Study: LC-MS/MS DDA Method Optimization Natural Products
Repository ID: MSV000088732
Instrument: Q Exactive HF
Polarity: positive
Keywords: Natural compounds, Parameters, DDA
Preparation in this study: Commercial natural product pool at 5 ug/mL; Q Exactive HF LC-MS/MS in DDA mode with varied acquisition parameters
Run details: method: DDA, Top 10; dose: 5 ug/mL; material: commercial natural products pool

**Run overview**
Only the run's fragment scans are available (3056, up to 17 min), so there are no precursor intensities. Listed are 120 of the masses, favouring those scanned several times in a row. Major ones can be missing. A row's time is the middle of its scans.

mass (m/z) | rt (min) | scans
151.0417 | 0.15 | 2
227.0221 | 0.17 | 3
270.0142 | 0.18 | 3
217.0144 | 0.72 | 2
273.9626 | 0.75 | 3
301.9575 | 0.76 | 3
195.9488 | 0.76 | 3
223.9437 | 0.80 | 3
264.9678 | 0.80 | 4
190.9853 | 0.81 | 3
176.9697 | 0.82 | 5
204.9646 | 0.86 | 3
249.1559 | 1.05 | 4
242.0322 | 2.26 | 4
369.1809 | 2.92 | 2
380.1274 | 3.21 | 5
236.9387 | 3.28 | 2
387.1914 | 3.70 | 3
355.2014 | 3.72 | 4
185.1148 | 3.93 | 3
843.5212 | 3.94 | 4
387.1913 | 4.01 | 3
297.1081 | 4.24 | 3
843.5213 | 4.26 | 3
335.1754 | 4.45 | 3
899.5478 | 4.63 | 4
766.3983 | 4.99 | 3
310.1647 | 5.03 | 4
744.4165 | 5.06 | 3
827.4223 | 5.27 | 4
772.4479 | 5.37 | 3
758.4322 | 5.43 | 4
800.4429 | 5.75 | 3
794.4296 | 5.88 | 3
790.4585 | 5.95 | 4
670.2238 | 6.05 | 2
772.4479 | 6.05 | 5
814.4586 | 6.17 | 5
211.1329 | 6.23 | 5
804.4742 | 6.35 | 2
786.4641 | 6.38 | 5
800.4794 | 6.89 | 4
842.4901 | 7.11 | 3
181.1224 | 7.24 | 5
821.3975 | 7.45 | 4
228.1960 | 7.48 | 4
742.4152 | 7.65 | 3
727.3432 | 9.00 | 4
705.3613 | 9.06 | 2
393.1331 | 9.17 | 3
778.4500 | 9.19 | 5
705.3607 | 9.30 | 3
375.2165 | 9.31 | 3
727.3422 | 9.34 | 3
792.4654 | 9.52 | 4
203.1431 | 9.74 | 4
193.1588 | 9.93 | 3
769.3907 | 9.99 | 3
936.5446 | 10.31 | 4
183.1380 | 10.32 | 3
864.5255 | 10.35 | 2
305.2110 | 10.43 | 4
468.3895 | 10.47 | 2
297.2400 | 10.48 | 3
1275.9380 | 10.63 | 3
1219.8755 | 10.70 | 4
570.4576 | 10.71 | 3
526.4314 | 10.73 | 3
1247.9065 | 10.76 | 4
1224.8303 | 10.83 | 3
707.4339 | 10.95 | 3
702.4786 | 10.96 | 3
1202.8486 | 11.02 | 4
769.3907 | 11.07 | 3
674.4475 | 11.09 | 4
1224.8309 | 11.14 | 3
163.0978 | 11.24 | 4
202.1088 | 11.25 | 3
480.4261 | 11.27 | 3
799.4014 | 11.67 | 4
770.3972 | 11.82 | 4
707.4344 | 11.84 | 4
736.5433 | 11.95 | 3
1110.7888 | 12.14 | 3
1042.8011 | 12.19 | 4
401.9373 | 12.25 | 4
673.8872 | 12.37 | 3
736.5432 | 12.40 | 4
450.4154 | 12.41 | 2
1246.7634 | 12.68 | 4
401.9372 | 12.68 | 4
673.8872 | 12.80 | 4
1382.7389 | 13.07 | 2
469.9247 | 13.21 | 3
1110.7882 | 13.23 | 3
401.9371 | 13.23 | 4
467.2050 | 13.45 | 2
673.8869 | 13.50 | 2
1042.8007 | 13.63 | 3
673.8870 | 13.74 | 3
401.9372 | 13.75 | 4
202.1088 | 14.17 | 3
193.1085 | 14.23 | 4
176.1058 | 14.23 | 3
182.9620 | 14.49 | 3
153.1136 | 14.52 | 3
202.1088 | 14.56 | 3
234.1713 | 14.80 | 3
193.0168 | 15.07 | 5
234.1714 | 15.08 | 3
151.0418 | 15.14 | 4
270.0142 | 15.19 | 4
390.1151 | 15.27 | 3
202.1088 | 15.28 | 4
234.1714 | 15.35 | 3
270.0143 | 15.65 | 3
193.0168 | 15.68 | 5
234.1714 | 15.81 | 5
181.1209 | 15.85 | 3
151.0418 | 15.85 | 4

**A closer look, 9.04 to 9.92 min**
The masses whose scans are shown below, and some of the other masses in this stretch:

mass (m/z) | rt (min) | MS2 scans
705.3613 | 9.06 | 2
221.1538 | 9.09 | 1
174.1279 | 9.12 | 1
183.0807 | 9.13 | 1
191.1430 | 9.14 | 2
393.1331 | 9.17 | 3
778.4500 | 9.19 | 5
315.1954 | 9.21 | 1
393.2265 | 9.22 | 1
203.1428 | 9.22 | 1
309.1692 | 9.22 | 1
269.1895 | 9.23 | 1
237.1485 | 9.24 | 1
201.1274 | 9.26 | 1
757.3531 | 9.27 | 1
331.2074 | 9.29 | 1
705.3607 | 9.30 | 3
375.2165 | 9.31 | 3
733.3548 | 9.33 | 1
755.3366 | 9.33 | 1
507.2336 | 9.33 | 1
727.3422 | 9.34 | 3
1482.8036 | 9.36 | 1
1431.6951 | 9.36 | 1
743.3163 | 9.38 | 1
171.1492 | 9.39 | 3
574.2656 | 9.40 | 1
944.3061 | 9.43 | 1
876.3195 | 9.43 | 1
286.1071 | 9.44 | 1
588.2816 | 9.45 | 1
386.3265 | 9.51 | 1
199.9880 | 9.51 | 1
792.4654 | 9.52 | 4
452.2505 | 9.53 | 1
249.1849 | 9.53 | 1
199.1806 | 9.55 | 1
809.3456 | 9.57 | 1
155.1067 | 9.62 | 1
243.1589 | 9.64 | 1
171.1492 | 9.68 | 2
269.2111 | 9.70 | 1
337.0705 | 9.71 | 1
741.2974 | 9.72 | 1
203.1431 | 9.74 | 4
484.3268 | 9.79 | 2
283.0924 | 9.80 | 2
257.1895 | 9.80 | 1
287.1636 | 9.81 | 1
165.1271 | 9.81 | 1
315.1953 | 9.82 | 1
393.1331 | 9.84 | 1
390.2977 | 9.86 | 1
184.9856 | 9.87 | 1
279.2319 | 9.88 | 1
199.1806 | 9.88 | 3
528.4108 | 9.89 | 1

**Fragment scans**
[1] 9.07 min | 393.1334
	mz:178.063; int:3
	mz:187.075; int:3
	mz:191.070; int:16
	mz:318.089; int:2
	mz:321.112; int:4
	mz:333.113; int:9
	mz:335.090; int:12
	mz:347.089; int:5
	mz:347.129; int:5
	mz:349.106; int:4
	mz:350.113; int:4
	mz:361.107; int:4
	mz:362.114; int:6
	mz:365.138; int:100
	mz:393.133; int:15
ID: Peaks explained: 365.138 C22H21O5+, 191.070 C11H11O3+. The ion is C23H21O6+. Estimated probability 1.00. Likely class: Isoflavonoids.

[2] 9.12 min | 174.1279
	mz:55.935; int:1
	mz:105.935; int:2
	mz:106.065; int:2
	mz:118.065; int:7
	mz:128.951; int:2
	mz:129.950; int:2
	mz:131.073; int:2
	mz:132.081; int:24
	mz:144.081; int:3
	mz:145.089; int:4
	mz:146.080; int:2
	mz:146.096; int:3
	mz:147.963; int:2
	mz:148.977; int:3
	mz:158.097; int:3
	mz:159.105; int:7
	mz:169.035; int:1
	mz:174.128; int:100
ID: Peaks explained: 158.097 C11H12N+, 132.081 C9H10N+, 118.065 C8H8N+. [M+H]+ of C12H15N, probably 2,2,4-Trimethyl-1,2-dihydroquinoline, CC1=CC(C)(C)Nc2ccccc21. Estimated probability 0.90.
Chance of each structure for C12H15N [M+H]+: 2,2,4-Trimethyl-1,2-dihydroquinoline, CC1=CC(C)(C)Nc2ccccc21: 0.90 | other: 0.10

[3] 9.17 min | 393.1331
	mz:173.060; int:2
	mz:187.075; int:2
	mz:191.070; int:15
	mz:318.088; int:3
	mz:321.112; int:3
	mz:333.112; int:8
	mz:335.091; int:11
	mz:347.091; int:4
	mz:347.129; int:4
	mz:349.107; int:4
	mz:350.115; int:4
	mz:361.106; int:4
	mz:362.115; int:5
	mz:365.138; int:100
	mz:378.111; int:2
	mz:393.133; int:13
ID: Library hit: Tephrosin; C23H22O7; [M+H-H2O]+; COc1cc2c(cc1OC)C1(O)C(=O)c3ccc4c(c3OC1CO2)C=CC(C)(C)O4. Alternative with the same formula: [IIN-based: Match] (C=C(C)C1Cc2c(ccc3c2OC2COc4cc(OC)c(OC)cc4C2(O)C3=O)O1).

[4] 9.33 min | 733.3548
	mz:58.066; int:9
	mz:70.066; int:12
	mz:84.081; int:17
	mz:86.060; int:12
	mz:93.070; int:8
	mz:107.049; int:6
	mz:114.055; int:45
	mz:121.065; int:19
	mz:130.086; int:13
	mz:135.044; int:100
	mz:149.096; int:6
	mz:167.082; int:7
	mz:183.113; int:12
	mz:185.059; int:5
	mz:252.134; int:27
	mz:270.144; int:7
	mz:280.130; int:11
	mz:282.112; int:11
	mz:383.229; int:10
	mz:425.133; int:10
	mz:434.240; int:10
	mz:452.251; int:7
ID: Best ion formula, uncertain: C38H49N6O9+. This ion alone may not settle the call. Estimated probability 0.73.

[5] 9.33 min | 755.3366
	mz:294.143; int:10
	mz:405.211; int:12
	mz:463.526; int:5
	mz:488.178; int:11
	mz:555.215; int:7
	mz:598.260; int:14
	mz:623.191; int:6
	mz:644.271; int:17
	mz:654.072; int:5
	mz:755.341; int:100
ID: C38H48N6NaO9+; most likely C38H48N6O9 as [M+Na]+. No structure assigned. Estimated probability 0.72.

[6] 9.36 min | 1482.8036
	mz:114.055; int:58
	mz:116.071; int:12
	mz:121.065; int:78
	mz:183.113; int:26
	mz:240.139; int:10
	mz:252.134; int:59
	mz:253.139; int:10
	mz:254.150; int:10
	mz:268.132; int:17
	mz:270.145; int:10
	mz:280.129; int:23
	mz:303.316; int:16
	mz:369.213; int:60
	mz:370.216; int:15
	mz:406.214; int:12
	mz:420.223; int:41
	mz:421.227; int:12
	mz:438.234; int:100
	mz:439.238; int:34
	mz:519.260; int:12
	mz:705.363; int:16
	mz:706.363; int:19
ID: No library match. No confident formula. By mass alone: 121.065 C8H9O+, 116.071 C5H10NO2+, 114.055 C5H8NO2+.

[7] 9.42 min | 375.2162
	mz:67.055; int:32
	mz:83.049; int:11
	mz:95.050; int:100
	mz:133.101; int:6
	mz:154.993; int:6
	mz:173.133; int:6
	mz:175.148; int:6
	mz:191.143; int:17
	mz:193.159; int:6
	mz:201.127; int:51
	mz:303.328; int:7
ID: Fragments: 201.127 C14H17O+, 191.143 C13H19O+, 95.050 C6H7O+, 67.055 C5H7+. Neutral formula C22H34O7 ([M+H-2H2O]+); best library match Forskolin, SMILES C=CC1(C)CC(=O)C2(O)C(C)(O1)C(OC(C)=O)C(O)C1C(C)(C)CCC(O)C12C. Could also be Isoforskolin (C=CC1(C)CC(=O)C2(O)C(C)(O1)C(O)C(OC(C)=O)C1C(C)(C)CCC(O)C12C).

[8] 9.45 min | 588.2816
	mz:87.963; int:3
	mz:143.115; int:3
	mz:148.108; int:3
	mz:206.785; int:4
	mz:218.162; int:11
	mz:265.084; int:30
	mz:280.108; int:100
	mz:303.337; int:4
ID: Best ion formula, uncertain: C32H38N5O6+. Estimated probability 0.52.

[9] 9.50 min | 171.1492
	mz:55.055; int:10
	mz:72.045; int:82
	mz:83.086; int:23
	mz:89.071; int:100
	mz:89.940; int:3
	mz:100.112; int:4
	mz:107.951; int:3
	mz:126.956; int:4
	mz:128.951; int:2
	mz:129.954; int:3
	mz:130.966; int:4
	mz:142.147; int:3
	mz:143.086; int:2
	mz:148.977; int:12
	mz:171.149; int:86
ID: C9H19N2O+; most likely C9H18N2O as [M+H]+. No structure assigned. Estimated probability 0.89.
Chance of each structure for C9H18N2O [M+H]+: 3-Cyclohexyl-1,1-dimethylurea, CN(C)C(=O)NC1CCCCC1: 0.15 | other: 0.85

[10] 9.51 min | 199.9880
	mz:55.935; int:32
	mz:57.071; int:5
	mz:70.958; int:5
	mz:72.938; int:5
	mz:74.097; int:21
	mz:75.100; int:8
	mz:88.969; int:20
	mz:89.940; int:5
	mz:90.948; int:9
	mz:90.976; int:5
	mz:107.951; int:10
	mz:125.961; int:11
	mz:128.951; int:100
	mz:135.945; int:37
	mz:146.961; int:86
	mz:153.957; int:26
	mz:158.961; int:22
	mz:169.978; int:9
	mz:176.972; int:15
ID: Reads as inorganic or metal-containing ion. Estimated probability 0.80.

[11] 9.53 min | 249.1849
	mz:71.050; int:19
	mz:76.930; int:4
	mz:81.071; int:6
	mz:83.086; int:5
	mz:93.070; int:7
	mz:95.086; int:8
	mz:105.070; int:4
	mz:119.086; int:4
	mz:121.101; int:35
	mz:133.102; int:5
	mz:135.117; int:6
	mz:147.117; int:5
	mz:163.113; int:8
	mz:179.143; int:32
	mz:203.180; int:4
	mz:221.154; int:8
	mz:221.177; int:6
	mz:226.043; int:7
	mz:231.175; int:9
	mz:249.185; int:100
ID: Assigned product ions: 231.175 C16H23O+, 179.143 C12H19O+, 163.113 C11H15O+, 121.101 C9H13+, 95.086 C7H11+, 71.050 C4H7O+. C16H25O2+; most likely C16H24O2 as [M+H]+. No structure assigned. Estimated probability 0.90.

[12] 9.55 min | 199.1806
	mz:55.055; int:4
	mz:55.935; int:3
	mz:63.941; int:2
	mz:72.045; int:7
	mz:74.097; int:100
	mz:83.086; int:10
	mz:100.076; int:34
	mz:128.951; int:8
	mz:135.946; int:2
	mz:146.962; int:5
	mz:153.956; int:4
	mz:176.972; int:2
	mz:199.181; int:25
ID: Fragment formulas: 100.076 C5H10NO+, 74.097 C4H12N+. C11H23N2O+; most likely C11H22N2O as [M+H]+. No structure assigned. Estimated probability 0.95. Likely class: Organic carbonic acids and derivatives.
Chance of each structure for C11H22N2O [M+H]+: 3-cyclohexyl-1,1-diethylurea, CCN(CC)C(=O)NC1CCCCC1: 0.20 | other: 0.80

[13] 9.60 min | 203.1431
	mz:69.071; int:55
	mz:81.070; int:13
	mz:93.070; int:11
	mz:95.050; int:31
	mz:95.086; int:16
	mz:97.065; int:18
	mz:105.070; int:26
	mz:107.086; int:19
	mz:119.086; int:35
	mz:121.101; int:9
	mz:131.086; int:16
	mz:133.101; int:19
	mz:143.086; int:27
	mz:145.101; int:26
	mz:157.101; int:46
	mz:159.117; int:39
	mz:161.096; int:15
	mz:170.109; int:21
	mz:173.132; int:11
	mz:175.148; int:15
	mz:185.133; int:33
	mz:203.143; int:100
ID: The ion is C14H19O+. Estimated probability 1.00.

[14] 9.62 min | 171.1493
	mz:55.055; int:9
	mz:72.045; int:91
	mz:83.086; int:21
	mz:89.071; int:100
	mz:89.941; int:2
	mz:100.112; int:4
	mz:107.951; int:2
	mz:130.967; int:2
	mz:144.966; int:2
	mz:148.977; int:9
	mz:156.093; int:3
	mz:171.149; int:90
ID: C9H19N2O+; most likely C9H18N2O as [M+H]+. No structure assigned. Estimated probability 0.90.
Chance of each structure for C9H18N2O [M+H]+: 3-Cyclohexyl-1,1-dimethylurea, CN(C)C(=O)NC1CCCCC1: 0.15 | other: 0.85

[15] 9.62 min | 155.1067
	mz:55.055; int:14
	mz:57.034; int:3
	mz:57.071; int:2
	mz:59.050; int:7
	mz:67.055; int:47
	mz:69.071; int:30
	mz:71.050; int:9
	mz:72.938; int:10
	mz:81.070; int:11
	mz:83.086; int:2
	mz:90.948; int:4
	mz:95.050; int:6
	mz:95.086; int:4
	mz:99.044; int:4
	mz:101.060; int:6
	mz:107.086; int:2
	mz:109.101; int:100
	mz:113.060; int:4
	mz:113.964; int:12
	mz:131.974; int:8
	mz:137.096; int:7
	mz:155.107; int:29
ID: The ion is C9H15O2+. Estimated probability 1.00.

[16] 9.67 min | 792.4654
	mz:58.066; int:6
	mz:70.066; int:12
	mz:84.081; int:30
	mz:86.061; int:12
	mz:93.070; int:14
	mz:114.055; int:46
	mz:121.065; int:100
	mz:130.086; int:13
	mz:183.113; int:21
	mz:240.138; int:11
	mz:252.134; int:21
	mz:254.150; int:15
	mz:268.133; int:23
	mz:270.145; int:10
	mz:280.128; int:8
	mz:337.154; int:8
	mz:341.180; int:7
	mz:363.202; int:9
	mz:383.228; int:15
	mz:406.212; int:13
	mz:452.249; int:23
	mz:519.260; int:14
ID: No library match. No confident formula. By mass alone: 130.086 C6H12NO2+, 121.065 C8H9O+, 114.055 C5H8NO2+, 93.070 C7H9+, 84.081 C5H10N+. Commonly read as 84.081 (lysine or pipecolate immonium), though other structures fit.

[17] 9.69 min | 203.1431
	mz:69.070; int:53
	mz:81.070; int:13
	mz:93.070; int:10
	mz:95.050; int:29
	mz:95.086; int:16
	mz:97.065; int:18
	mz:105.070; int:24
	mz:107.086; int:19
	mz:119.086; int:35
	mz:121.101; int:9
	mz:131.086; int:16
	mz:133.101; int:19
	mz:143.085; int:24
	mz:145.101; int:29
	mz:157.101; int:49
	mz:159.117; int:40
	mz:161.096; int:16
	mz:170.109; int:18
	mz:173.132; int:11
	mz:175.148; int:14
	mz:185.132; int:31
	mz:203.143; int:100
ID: The ion is C14H19O+. Estimated probability 1.00.

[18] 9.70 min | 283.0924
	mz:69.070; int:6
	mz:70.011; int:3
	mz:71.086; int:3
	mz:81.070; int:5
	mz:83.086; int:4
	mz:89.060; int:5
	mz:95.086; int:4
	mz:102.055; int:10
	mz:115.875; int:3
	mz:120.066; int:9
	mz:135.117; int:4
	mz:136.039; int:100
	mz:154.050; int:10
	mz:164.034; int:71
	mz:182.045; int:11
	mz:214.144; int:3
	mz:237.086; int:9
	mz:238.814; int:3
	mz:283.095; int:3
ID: Assigned ions: 164.034 C8H6NO3+, 136.039 C7H6NO2+. Tentatively N-(3-formamido-2-hydroxybenzoyl)-l-threonine, CC(O)C(NC(=O)c1cccc(NC=O)c1O)C(=O)O or a related isomer (C12H14N2O6, [M+H]+). Estimated probability 0.50. Likely class: Benzene and substituted derivatives.
Chance of each structure for C12H14N2O6 [M+H]+: N-(3-formamido-2-hydroxybenzoyl)-l-threonine, CC(O)C(NC(=O)c1cccc(NC=O)c1O)C(=O)O: 0.29 | COC(=O)C(CO)NC(=O)c1cccc(NC=O)c1O: 0.05 | CC(OC(=O)c1cccc(NC=O)c1O)C(N)C(=O)O (in silico): 0.04 | other: 0.62

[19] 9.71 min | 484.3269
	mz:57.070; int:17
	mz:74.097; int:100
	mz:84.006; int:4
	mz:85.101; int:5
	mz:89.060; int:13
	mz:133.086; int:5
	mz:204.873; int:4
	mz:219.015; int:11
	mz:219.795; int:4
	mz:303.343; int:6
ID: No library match. Ranked ion formulas (unconfirmed): C26H46NO7+ 0.75. Assuming C26H46NO7+: peaks explained: 85.101 C6H13+, 74.097 C4H12N+, 57.070 C4H9+.

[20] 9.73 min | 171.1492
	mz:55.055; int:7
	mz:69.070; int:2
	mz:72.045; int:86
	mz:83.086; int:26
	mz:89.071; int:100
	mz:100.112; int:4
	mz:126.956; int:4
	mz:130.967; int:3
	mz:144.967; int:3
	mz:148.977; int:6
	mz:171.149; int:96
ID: C9H19N2O+; most likely C9H18N2O as [M+H]+. No structure assigned. Estimated probability 0.90.
Chance of each structure for C9H18N2O [M+H]+: 3-Cyclohexyl-1,1-dimethylurea, CN(C)C(=O)NC1CCCCC1: 0.15 | other: 0.85

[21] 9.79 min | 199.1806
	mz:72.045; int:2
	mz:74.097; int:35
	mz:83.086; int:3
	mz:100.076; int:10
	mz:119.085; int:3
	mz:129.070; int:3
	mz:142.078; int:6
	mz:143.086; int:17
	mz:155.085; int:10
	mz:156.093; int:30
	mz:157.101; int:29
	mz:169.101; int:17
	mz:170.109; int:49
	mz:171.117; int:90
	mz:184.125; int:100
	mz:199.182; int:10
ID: Assigned product ions: 100.076 C5H10NO+, 74.097 C4H12N+. Best ion formula, uncertain: C11H23N2O+.

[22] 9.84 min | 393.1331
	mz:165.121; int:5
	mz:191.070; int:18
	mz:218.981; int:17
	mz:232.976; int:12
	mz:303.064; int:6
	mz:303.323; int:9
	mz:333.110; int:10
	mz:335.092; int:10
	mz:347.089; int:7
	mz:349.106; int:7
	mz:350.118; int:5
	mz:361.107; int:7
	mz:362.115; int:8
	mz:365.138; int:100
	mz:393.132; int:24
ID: C23H21O6+; most likely C23H22O7 as [M+H-H2O]+. No structure assigned. Estimated probability 0.95. Likely class: Isoflavonoids.
Chance of each structure for C23H22O7 [M+H-H2O]+: Sarcolobine, COc1cc2c(cc1OC)C1(O)C(=O)c3ccc4c(c3OC1CO2)C1C(O4)C1(C)C: 0.15 | [IIN-based: Match], C=C(C)C1Cc2c(ccc3c2OC2COc4cc(OC)c(OC)cc4C2(O)C3=O)O1: 0.11 | other: 0.74

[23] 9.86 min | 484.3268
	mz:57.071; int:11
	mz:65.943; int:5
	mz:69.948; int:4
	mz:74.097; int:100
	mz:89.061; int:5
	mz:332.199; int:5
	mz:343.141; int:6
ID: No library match. Ranked ion formulas (unconfirmed): C26H46NO7+ 0.23. By mass alone: 74.097 C4H12N+.

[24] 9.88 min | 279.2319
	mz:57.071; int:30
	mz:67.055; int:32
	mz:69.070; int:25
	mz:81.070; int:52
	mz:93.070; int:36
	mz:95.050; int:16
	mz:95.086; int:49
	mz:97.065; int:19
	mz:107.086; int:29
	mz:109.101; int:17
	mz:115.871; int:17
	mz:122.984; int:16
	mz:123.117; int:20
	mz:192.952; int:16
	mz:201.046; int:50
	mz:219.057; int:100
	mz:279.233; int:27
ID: Fragment formulas: 95.086 C7H11+, 81.070 C6H9+. The ion is C18H31O2+. Estimated probability 1.00.

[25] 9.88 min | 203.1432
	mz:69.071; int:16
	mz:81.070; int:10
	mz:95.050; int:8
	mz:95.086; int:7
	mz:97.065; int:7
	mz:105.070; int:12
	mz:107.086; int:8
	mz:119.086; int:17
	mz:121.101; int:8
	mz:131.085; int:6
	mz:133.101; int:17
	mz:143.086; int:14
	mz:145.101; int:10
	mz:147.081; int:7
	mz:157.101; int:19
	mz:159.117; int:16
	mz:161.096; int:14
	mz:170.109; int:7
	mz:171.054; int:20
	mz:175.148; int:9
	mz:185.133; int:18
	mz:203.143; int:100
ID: The ion is C14H19O+. Estimated probability 1.00.

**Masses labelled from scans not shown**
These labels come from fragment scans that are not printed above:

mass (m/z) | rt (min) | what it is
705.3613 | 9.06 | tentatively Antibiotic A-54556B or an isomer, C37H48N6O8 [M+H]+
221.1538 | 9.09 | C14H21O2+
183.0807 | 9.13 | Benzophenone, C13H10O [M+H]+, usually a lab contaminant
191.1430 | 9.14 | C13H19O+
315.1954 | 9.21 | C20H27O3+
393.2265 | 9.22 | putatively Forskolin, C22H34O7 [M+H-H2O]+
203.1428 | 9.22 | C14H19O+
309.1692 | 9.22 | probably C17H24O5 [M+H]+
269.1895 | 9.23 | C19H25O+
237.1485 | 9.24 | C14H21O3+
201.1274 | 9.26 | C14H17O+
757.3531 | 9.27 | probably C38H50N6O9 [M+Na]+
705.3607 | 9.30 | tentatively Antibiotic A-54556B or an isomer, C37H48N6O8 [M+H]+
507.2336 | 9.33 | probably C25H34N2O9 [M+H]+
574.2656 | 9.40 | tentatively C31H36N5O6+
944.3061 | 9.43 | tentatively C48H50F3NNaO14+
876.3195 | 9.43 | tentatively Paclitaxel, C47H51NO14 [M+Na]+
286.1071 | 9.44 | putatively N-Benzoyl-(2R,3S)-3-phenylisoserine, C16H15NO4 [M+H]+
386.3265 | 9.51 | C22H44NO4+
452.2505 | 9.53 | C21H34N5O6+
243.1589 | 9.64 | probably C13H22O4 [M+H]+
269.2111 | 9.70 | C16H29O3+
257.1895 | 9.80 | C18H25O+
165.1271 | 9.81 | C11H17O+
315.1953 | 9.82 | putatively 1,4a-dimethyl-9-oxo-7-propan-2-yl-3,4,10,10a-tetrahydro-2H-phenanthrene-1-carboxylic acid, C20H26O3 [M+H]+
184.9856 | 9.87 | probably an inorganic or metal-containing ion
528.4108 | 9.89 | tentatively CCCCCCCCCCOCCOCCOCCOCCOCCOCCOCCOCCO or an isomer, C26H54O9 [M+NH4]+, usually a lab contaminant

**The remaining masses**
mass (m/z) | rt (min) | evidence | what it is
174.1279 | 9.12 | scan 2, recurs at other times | likely 2,2,4-Trimethyl-1,2-dihydroquinoline, C12H15N [M+H]+, usually a lab contaminant (perhaps background, or a peak's tail)
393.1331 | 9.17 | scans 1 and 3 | putatively Tephrosin or an isomer, C23H22O7 [M+H-H2O]+
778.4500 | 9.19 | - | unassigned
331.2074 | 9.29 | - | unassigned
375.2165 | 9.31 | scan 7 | putatively Forskolin or an isomer, C22H34O7 [M+H-2H2O]+
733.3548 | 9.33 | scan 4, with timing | probably [M+H]+ of the molecule that gives 755.3366 (C38H48N6O9)
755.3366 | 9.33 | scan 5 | probably C38H48N6O9 [M+Na]+
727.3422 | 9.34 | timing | probably [M+Na]+ of the molecule that gives 705.3607 (tentatively Antibiotic A-54556B or an isomer)
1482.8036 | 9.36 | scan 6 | unassigned
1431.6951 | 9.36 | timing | probably [2M+Na]+ of the molecule that gives 705.3607 (tentatively Antibiotic A-54556B or an isomer)
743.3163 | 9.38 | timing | probably [M+K]+ of the molecule that gives 705.3607 (tentatively Antibiotic A-54556B or an isomer)
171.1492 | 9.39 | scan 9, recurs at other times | probably C9H18N2O [M+H]+ (perhaps background, or a peak's tail)
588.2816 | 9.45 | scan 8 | tentatively C32H38N5O6+
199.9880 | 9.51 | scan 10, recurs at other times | probably an inorganic or metal-containing ion (perhaps background, or a peak's tail)
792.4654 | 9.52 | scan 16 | unassigned
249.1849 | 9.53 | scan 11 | probably C16H24O2 [M+H]+
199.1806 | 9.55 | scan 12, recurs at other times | probably C11H22N2O [M+H]+ (perhaps background, or a peak's tail)
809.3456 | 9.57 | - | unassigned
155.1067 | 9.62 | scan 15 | C9H15O2+
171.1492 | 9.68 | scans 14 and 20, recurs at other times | probably C9H18N2O [M+H]+ (perhaps background, or a peak's tail)
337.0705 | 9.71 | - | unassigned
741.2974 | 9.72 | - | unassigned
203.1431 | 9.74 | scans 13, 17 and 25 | C14H19O+
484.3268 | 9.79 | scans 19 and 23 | unassigned
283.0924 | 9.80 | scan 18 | tentatively N-(3-formamido-2-hydroxybenzoyl)-l-threonine or an isomer, C12H14N2O6 [M+H]+
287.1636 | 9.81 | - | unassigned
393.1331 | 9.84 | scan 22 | probably C23H22O7 [M+H-H2O]+
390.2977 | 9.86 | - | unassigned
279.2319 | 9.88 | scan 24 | C18H31O2+
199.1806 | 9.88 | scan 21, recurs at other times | tentatively C11H23N2O+ (perhaps background, or a peak's tail)

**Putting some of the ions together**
- At 9.30 min, 4 masses probably come from one molecule, tentatively Antibiotic A-54556B or an isomer (C37H48N6O8): 705.3607 [M+H]+, 727.3422 [M+Na]+, 743.3163 [M+K]+ and 1431.6951 [2M+Na]+.
- At 9.33 min, 2 masses probably come from one molecule, C38H48N6O9: 755.3366 [M+Na]+ and 733.3548 [M+H]+.